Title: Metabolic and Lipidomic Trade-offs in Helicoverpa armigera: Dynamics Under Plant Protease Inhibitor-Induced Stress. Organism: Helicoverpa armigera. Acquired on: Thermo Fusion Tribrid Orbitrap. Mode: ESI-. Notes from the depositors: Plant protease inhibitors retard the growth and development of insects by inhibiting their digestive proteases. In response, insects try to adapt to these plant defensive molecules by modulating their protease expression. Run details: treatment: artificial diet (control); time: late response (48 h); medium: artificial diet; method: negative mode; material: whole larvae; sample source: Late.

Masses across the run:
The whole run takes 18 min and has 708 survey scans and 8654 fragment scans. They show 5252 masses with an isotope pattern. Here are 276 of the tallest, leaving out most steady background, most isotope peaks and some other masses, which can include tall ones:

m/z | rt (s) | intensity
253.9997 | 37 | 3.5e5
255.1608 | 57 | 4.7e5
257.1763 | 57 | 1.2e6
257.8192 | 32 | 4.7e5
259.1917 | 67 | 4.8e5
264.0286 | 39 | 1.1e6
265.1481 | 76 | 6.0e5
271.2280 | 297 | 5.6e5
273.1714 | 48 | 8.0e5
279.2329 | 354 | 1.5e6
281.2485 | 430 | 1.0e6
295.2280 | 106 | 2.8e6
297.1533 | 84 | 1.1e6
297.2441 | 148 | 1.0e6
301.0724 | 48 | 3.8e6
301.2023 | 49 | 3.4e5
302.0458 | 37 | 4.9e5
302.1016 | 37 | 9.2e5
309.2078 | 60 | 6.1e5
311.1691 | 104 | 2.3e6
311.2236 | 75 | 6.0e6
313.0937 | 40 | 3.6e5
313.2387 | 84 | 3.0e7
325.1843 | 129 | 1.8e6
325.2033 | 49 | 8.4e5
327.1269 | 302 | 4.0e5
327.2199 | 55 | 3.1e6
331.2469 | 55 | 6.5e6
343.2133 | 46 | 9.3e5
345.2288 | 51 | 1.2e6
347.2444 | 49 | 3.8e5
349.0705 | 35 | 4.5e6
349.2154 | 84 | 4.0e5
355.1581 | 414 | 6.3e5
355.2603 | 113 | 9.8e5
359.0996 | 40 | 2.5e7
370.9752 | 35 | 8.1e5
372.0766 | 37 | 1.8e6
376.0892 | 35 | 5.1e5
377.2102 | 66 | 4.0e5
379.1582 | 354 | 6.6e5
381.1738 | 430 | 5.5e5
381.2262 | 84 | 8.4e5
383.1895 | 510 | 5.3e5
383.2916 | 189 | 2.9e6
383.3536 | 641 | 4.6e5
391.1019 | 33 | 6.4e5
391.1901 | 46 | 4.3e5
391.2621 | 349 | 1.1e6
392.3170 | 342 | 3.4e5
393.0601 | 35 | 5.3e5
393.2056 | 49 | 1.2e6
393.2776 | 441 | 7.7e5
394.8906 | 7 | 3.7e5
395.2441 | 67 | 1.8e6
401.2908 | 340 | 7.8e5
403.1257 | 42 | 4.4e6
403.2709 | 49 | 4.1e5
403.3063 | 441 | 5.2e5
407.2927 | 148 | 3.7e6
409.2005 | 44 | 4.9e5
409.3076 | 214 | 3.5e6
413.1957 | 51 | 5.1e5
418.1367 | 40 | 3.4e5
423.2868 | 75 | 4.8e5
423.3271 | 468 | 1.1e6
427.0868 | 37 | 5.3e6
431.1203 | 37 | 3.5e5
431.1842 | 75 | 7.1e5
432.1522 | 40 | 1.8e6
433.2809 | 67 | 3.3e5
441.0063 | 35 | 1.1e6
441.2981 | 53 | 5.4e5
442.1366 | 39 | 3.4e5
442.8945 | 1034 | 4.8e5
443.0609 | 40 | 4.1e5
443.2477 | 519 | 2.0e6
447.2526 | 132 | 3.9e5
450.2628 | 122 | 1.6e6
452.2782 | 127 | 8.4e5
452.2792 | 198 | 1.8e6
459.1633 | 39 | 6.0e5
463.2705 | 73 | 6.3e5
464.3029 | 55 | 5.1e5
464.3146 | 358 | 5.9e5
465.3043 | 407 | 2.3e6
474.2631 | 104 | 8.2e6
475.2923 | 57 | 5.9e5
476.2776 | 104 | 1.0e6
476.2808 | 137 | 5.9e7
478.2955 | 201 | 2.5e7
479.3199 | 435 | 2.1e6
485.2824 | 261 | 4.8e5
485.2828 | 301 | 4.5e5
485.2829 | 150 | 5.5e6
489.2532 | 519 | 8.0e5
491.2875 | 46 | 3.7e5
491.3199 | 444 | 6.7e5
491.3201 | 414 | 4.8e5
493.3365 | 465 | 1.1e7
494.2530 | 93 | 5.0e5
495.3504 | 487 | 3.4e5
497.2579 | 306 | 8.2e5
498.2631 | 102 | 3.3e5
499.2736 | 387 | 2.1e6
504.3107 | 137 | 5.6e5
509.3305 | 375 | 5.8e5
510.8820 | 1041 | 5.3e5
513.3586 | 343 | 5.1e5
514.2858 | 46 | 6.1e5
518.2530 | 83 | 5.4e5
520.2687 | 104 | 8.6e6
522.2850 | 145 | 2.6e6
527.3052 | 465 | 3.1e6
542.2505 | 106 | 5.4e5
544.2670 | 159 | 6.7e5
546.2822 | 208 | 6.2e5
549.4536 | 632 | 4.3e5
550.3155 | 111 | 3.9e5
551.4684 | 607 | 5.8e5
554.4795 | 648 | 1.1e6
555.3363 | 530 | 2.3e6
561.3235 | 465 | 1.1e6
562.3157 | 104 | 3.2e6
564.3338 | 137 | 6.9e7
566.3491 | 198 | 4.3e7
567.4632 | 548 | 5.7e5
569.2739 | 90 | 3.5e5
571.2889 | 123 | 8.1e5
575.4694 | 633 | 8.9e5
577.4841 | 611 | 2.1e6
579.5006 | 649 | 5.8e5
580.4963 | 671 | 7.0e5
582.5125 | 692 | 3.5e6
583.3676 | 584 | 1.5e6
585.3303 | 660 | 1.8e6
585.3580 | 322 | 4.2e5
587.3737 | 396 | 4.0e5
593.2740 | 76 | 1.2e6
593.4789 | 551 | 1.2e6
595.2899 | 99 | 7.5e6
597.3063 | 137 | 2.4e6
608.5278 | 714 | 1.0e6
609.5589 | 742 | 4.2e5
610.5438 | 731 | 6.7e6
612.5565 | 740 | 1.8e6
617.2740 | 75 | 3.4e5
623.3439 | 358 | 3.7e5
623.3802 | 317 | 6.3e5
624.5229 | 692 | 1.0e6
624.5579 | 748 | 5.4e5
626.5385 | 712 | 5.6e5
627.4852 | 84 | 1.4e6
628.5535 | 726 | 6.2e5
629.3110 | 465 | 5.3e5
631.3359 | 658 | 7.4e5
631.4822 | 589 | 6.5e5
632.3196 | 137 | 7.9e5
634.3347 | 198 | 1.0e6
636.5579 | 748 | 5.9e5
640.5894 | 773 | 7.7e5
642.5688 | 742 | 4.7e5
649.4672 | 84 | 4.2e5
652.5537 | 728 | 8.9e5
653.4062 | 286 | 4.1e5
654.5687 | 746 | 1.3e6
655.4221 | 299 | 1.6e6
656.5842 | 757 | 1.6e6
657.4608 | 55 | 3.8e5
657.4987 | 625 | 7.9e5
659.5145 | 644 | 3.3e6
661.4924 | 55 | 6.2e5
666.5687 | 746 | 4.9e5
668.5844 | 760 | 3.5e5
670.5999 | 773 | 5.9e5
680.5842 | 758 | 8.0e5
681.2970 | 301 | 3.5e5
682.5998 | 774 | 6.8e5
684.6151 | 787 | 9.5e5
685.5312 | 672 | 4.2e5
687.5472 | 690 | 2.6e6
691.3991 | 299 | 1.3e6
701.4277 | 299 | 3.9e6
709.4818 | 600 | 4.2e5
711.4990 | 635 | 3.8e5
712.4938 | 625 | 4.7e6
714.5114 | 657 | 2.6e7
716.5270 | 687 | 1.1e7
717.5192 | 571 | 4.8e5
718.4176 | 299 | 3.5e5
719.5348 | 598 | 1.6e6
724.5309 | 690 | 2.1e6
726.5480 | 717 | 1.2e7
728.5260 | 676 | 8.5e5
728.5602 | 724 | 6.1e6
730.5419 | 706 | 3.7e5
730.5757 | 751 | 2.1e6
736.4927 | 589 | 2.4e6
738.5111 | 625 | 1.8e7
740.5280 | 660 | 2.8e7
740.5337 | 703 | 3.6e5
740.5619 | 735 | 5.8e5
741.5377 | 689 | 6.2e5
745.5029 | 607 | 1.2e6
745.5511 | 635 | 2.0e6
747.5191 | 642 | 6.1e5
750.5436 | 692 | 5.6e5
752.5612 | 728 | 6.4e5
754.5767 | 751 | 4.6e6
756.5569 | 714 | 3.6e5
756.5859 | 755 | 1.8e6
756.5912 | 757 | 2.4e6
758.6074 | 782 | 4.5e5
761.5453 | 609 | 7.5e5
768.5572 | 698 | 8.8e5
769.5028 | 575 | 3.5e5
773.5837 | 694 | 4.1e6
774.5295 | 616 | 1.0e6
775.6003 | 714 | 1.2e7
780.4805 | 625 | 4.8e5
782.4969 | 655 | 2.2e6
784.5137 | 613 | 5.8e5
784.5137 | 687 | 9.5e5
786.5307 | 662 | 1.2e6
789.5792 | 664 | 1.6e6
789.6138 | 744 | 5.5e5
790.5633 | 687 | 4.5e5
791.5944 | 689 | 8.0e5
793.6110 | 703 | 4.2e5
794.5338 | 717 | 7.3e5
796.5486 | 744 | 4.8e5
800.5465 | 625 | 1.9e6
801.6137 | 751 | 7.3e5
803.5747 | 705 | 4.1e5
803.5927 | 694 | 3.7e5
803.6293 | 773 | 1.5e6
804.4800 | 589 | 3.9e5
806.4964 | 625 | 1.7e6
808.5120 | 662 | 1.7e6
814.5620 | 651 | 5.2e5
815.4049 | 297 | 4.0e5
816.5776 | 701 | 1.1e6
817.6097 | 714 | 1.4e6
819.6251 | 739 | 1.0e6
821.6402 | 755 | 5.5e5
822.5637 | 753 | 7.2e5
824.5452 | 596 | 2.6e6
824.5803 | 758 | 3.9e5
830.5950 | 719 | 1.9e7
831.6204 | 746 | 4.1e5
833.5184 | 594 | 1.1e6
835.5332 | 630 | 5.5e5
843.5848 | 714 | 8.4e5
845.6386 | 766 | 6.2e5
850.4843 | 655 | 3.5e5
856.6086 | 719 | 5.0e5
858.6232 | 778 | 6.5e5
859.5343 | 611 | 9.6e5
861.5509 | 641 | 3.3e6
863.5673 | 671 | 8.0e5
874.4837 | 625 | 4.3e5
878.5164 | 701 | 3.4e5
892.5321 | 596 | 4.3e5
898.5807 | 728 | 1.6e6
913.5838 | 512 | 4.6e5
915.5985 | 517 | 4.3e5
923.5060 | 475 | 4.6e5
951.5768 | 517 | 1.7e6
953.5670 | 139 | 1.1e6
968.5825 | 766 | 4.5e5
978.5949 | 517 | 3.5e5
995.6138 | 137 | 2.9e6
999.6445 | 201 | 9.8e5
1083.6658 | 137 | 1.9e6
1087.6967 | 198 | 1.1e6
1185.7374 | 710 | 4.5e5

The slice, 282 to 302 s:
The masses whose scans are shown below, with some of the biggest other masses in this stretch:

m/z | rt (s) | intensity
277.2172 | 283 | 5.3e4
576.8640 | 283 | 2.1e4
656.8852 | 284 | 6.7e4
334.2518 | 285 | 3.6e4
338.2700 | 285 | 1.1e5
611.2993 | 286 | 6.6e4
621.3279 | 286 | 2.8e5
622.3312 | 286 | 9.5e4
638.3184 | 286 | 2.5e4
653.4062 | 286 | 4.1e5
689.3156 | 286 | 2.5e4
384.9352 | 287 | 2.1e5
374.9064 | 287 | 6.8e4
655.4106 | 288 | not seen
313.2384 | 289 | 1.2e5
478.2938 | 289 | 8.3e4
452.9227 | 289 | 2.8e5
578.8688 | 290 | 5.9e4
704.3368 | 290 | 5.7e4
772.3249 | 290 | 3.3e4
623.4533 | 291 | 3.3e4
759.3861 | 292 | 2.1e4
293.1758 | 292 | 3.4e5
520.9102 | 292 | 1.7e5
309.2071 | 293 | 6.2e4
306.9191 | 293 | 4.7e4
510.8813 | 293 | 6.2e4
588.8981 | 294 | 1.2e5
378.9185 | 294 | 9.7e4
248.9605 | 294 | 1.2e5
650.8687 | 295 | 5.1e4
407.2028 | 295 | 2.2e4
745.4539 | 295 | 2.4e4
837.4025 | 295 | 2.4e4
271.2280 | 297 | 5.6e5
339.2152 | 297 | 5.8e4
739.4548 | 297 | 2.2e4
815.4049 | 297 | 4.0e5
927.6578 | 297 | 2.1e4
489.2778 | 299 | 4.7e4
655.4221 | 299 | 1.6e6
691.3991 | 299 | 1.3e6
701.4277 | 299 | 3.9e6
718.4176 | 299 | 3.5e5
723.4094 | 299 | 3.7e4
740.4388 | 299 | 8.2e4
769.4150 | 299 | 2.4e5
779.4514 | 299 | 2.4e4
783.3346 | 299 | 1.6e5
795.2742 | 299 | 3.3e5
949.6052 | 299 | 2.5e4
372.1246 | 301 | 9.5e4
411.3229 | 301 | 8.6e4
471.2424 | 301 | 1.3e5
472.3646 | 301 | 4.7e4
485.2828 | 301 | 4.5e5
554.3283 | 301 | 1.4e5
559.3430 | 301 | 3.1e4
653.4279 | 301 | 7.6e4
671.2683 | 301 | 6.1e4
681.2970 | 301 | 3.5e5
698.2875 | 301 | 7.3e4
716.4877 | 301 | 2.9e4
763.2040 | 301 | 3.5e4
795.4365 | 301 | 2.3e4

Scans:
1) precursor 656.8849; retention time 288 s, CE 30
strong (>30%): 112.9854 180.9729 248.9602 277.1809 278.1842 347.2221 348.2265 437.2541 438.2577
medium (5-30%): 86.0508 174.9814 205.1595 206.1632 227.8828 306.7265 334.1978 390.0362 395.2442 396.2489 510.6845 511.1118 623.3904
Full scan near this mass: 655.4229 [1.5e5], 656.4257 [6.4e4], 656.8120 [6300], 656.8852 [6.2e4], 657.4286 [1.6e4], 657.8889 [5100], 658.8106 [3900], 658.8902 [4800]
Reads as inorganic or metal-containing ion. A better scan would help confirm this. Confidence 0.78. The spectrum may be mixed.

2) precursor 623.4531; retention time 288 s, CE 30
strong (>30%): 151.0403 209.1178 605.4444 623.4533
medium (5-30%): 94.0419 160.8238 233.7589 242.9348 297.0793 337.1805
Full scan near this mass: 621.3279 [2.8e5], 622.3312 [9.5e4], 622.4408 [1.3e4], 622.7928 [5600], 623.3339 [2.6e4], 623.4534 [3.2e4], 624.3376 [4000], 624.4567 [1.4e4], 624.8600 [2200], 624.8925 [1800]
Ion formula probably C36H63O8-. Confidence 0.51.
Possible structures for C36H64O8 [M-H]- (probability): 0.17 CCCCCCCCCCC(O)C1CCC(C2CCC(C(O)CCCCC(O)CCCCC(O)CC3=CC(C)OC3=O)O2)O1 | 0.83 other
Peaks: 94.0419: C6H6O-• | 151.0403: C8H7O3- | 209.1178: C12H17O3- | 337.1805: C22H25O3- | 605.4444: C36H61O7- loss of H2O | 623.4533: precursor

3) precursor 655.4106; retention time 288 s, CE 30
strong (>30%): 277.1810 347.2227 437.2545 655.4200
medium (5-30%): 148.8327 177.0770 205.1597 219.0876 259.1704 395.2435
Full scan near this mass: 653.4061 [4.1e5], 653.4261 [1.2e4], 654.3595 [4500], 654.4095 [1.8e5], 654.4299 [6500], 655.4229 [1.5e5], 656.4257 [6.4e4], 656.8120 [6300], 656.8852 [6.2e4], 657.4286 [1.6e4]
Candidate ion formulas, none certain: C35H59O11-, score 0.12.

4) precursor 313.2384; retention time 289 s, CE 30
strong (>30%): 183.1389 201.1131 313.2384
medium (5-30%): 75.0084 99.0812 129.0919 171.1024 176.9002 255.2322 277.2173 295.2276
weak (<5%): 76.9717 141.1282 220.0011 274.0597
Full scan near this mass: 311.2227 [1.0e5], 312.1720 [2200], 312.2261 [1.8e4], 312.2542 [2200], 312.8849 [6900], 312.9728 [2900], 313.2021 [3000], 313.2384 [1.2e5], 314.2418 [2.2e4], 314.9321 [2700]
Probably FA 18:1;O2, C18H34O4, as [M-H]-. Confidence 0.78.
Peaks: 75.0084: C2H3O3- | 99.0812: C6H11O- | 129.0919: C7H13O2- loss of C11H20O2 | 141.1282: C9H17O- loss of C9H16O3 | 171.1024: C9H15O3- loss of C9H18O | 183.1389: C11H19O2- loss of C7H14O2 | 201.1131: C10H17O4- loss of C8H16 | 255.2322: C16H31O2- loss of C2H2O2 | 277.2173: C18H29O2- loss of 2 H2O | 295.2276: C18H31O3- loss of H2O | 313.2384: precursor

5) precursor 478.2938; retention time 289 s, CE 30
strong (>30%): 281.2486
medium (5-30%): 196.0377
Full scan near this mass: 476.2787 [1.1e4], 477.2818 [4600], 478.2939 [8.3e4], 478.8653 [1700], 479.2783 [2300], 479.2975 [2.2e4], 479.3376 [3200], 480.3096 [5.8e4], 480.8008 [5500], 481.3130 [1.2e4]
LPE 18:1, C23H46NO7P, [M-H]-; lysophosphatidylethanolamine by its class-specific fragments. Double-bond position and branching are not determined.
Peaks: 196.0377: C5H11NO5P- | 281.2486: C18H33O2- loss of C5H12NO5P

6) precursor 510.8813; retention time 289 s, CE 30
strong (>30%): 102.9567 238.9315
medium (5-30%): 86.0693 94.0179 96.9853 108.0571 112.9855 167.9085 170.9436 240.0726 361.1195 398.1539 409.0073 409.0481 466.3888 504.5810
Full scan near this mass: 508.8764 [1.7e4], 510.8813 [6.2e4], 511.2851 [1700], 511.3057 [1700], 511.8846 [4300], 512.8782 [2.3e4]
Reads as inorganic or metal-containing ion. Confidence 0.80.

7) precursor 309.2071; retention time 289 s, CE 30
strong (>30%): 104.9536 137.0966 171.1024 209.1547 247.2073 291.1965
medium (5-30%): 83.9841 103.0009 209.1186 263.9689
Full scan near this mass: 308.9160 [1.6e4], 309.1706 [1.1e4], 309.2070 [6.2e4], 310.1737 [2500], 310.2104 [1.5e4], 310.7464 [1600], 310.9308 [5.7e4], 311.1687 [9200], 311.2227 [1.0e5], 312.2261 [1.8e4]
The ion is C18H29O4-. Confidence 0.96.
Peaks: 137.0966: C9H13O- loss of C9H16O3 | 171.1024: C9H15O3- loss of C9H14O | 209.1186: C12H17O3- loss of C6H12O | 209.1547: C13H21O2- loss of C5H8O2 | 247.2073: C17H27O- loss of CH2O3 | 291.1965: C18H27O3- loss of H2O

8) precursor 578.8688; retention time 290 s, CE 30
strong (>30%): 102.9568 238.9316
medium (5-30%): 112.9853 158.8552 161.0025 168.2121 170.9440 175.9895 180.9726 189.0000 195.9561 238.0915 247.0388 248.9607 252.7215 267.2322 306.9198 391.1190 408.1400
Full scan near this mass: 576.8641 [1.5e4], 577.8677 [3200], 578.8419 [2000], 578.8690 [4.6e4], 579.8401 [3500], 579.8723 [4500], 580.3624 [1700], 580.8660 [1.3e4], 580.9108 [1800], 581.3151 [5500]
Reads as inorganic or metal-containing ion. Confidence 0.80.

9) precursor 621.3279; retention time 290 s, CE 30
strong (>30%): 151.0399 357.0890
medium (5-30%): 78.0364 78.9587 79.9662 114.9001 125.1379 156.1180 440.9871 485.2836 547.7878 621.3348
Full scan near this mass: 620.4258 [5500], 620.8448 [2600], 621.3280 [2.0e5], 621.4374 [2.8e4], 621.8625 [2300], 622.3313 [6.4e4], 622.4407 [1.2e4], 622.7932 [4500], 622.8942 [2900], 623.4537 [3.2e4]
Ion formula probably C33H49O11-. A better scan would help confirm this. Confidence 0.75.
Peaks: 151.0399: C8H7O3- | 621.3348: precursor

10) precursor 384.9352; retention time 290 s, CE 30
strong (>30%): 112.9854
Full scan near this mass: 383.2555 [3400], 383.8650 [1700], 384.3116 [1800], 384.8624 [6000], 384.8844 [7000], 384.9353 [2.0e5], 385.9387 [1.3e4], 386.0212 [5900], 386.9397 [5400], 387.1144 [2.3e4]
Likely salt cluster ion: C6O6F9Na2-. Confidence 0.96.

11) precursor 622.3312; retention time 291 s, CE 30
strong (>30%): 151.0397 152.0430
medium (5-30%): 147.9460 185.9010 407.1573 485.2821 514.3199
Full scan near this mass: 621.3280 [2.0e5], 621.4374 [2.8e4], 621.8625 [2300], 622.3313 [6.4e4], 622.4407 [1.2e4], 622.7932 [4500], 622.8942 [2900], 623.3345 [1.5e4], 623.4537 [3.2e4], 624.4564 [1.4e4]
Ion formula probably C33H49O11-. The selected precursor is its M+1 isotope peak.

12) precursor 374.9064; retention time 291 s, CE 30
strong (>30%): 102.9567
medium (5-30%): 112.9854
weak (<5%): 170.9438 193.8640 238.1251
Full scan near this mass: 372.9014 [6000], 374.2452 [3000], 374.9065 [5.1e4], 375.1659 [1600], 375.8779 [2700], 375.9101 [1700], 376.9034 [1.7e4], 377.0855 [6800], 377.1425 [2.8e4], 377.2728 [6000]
Likely salt cluster ion: C5H5O10ClNa5-. Confidence 0.97.

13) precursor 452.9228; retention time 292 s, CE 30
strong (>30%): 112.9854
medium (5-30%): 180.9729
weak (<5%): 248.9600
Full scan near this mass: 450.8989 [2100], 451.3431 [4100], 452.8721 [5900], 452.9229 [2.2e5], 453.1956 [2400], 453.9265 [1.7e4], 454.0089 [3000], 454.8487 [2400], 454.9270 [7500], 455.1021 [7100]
Reads as inorganic or metal-containing ion. Confidence 0.80.

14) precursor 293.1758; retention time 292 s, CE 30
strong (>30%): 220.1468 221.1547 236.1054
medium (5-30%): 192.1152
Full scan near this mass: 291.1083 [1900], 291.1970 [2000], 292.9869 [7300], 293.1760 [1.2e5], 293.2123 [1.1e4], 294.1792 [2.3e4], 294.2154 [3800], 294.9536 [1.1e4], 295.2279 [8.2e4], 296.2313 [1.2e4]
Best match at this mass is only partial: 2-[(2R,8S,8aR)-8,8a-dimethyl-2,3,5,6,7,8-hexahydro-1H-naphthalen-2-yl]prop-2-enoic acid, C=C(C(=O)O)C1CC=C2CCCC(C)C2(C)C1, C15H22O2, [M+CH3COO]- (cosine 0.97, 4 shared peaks). Candidate ion formulas, none certain: C17H25O4-, score 0.84.

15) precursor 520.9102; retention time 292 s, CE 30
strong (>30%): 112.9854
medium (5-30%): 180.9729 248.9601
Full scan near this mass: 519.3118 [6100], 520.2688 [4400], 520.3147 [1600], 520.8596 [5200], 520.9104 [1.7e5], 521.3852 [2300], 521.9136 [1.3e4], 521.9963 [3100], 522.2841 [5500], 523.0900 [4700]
Reads as inorganic or metal-containing ion. Confidence 0.80.

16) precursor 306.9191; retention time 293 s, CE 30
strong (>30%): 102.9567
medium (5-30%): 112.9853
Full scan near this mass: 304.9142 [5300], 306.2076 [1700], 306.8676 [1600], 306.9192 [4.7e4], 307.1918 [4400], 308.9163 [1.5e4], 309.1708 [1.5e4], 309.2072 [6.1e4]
Reads as inorganic or metal-containing ion. Confidence 0.65.

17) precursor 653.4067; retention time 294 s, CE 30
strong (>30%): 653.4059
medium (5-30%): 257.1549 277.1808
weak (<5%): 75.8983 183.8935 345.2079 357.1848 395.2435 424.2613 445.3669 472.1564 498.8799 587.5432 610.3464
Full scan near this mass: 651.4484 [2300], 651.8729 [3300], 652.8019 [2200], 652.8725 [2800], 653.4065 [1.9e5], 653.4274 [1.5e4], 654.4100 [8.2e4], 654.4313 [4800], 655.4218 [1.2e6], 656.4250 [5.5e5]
Ion formula probably C39H57O8-. Confidence 0.52.
Possible structures for C39H58O8 [M-H]- (probability): 0.12 CC(C)(C)c1cc(C=CC(=O)OCC(CO)(CO)COC(=O)CCc2cc(C(C)(C)C)c(O)c(C(C)(C)C)c2)cc(C(C)(C)C)c1O (in silico) | 0.88 other
Peaks: 257.1549: C17H21O2- | 277.1808: C17H25O3- | 345.2079: C21H29O4- | 357.1848: C25H25O2- | 395.2435: C22H35O6- | 445.3669: C29H49O3- | 653.4059: precursor

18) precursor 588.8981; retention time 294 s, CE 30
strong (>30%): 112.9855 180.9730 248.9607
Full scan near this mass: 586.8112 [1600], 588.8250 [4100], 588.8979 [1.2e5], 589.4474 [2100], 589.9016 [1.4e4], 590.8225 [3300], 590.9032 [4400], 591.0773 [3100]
Reads as inorganic or metal-containing ion. Confidence 0.80.

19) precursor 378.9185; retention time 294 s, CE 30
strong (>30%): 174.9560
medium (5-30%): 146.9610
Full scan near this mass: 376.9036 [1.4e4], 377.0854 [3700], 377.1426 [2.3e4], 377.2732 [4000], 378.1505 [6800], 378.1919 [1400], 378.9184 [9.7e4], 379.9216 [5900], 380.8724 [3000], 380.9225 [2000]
Reads as inorganic or metal-containing ion. Confidence 0.80.

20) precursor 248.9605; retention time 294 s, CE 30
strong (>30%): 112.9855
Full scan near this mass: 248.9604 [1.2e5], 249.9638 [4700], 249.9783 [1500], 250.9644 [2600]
Reads as inorganic or metal-containing ion. Confidence 0.65.

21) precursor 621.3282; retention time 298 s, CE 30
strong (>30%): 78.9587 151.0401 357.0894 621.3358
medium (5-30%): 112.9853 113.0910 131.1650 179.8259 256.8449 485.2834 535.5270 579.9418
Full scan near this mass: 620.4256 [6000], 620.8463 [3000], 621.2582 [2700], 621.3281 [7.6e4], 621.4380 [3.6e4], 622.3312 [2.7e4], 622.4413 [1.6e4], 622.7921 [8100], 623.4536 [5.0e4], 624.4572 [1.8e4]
Ion formula probably C33H49O11-. A better scan would help confirm this. Much of the strong signal is not assigned to this ion.

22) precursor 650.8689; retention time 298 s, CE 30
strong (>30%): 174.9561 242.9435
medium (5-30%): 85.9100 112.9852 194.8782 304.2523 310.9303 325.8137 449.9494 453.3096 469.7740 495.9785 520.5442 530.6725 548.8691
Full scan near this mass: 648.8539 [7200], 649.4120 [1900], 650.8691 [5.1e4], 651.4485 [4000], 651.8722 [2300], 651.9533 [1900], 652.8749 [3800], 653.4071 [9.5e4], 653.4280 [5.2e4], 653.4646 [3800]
Reads as inorganic or metal-containing ion. A better scan would help confirm this. Confidence 0.78.

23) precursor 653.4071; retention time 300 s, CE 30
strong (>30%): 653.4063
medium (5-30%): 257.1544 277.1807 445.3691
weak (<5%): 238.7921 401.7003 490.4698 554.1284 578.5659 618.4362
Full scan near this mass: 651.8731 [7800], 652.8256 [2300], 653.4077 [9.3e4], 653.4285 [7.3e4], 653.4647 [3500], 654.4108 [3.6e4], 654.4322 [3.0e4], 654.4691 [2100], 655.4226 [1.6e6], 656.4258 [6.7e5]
Ion formula probably C39H57O8-. Confidence 0.81.
Peaks: 257.1544: C17H21O2- | 277.1807: C17H25O3- | 445.3691: C29H49O3- | 653.4063: precursor

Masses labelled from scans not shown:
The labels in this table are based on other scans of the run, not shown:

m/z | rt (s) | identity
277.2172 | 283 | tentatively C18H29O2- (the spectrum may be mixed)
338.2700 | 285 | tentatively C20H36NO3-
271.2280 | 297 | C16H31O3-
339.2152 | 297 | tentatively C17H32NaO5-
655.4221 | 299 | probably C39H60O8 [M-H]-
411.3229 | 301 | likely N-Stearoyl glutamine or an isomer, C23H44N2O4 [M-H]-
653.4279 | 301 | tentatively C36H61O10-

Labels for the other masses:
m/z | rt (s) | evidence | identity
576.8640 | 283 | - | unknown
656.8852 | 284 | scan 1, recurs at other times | probably an inorganic or metal-containing ion (perhaps background, or a peak's tail)
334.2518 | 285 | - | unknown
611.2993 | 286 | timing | probably [M+Cl]- of the molecule that gives 621.3279 (tentatively C32H48O9)
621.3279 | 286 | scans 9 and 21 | tentatively C33H49O11-, which with 611.2993, 638.3184 and 689.3156 fits [M+HCOO]- of C32H48O9
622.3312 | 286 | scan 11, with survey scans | probably an isotope peak of 621.3279
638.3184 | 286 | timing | probably [M+NO3]- of the molecule that gives 621.3279 (tentatively C32H48O9)
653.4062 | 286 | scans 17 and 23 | tentatively C39H57O8-
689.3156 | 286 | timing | probably [M+HCOO+HCOONa]- of the molecule that gives 621.3279 (tentatively C32H48O9)
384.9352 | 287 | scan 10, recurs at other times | probably a salt cluster ion (perhaps background, or a peak's tail)
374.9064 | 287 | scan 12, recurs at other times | probably a salt cluster ion (perhaps background, or a peak's tail)
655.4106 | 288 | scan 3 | unknown
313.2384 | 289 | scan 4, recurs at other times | likely FA 18:1;O2, C18H34O4 [M-H]- (perhaps background, or a peak's tail)
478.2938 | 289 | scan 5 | LPE 18:1, C23H46NO7P [M-H]-
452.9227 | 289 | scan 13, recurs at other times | probably an inorganic or metal-containing ion (perhaps background, or a peak's tail)
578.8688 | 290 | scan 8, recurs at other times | probably an inorganic or metal-containing ion (perhaps background, or a peak's tail)
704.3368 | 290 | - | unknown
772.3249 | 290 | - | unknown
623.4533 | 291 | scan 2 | tentatively C36H63O8-
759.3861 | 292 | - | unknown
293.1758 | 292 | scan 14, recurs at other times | unknown (perhaps background, or a peak's tail)
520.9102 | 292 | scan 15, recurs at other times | probably an inorganic or metal-containing ion (perhaps background, or a peak's tail)
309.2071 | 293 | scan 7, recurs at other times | C18H29O4- (perhaps background, or a peak's tail)
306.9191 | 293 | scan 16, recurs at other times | probably an inorganic or metal-containing ion (perhaps background, or a peak's tail)
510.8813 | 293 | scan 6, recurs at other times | probably an inorganic or metal-containing ion (perhaps background, or a peak's tail)
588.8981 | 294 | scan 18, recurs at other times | probably an inorganic or metal-containing ion (perhaps background, or a peak's tail)
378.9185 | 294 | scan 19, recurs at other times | probably an inorganic or metal-containing ion (perhaps background, or a peak's tail)
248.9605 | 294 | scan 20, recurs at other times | probably an inorganic or metal-containing ion (perhaps background, or a peak's tail)
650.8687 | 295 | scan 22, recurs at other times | probably an inorganic or metal-containing ion (perhaps background, or a peak's tail)
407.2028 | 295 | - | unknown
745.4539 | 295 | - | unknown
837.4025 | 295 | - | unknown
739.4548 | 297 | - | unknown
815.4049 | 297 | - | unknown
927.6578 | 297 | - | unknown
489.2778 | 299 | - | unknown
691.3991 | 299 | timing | probably [M+Cl]- of the molecule that gives 655.4221 (C39H60O8)
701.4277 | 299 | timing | probably [M+HCOO]- of the molecule that gives 655.4221 (C39H60O8)
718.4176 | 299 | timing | probably [M+NO3]- of the molecule that gives 655.4221 (C39H60O8)
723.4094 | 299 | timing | probably [M-H+HCOONa]- of the molecule that gives 655.4221 (C39H60O8)
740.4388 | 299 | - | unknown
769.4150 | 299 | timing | probably [M+CF3COO]- of the molecule that gives 655.4221 (C39H60O8)
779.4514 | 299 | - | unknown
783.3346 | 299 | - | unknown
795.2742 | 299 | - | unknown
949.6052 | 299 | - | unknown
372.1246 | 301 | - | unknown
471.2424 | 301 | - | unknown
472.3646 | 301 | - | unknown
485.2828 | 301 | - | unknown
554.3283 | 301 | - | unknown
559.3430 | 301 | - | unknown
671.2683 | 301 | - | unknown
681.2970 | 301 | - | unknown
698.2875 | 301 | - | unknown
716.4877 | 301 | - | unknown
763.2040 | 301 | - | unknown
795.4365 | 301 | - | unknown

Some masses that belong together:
- At 286 s, 4 masses probably come from one molecule, C32H48O9: 621.3279 [M+HCOO]-, 611.2993 [M+Cl]-, 638.3184 [M+NO3]- and 689.3156 [M+HCOO+HCOONa]-.
- At 299 s, 6 masses probably come from one molecule, C39H60O8: 655.4221 [M-H]-, 701.4277 [M+HCOO]-, 691.3991 [M+Cl]-, 718.4176 [M+NO3]-, 723.4094 [M-H+HCOONa]- and 769.4150 [M+CF3COO]-.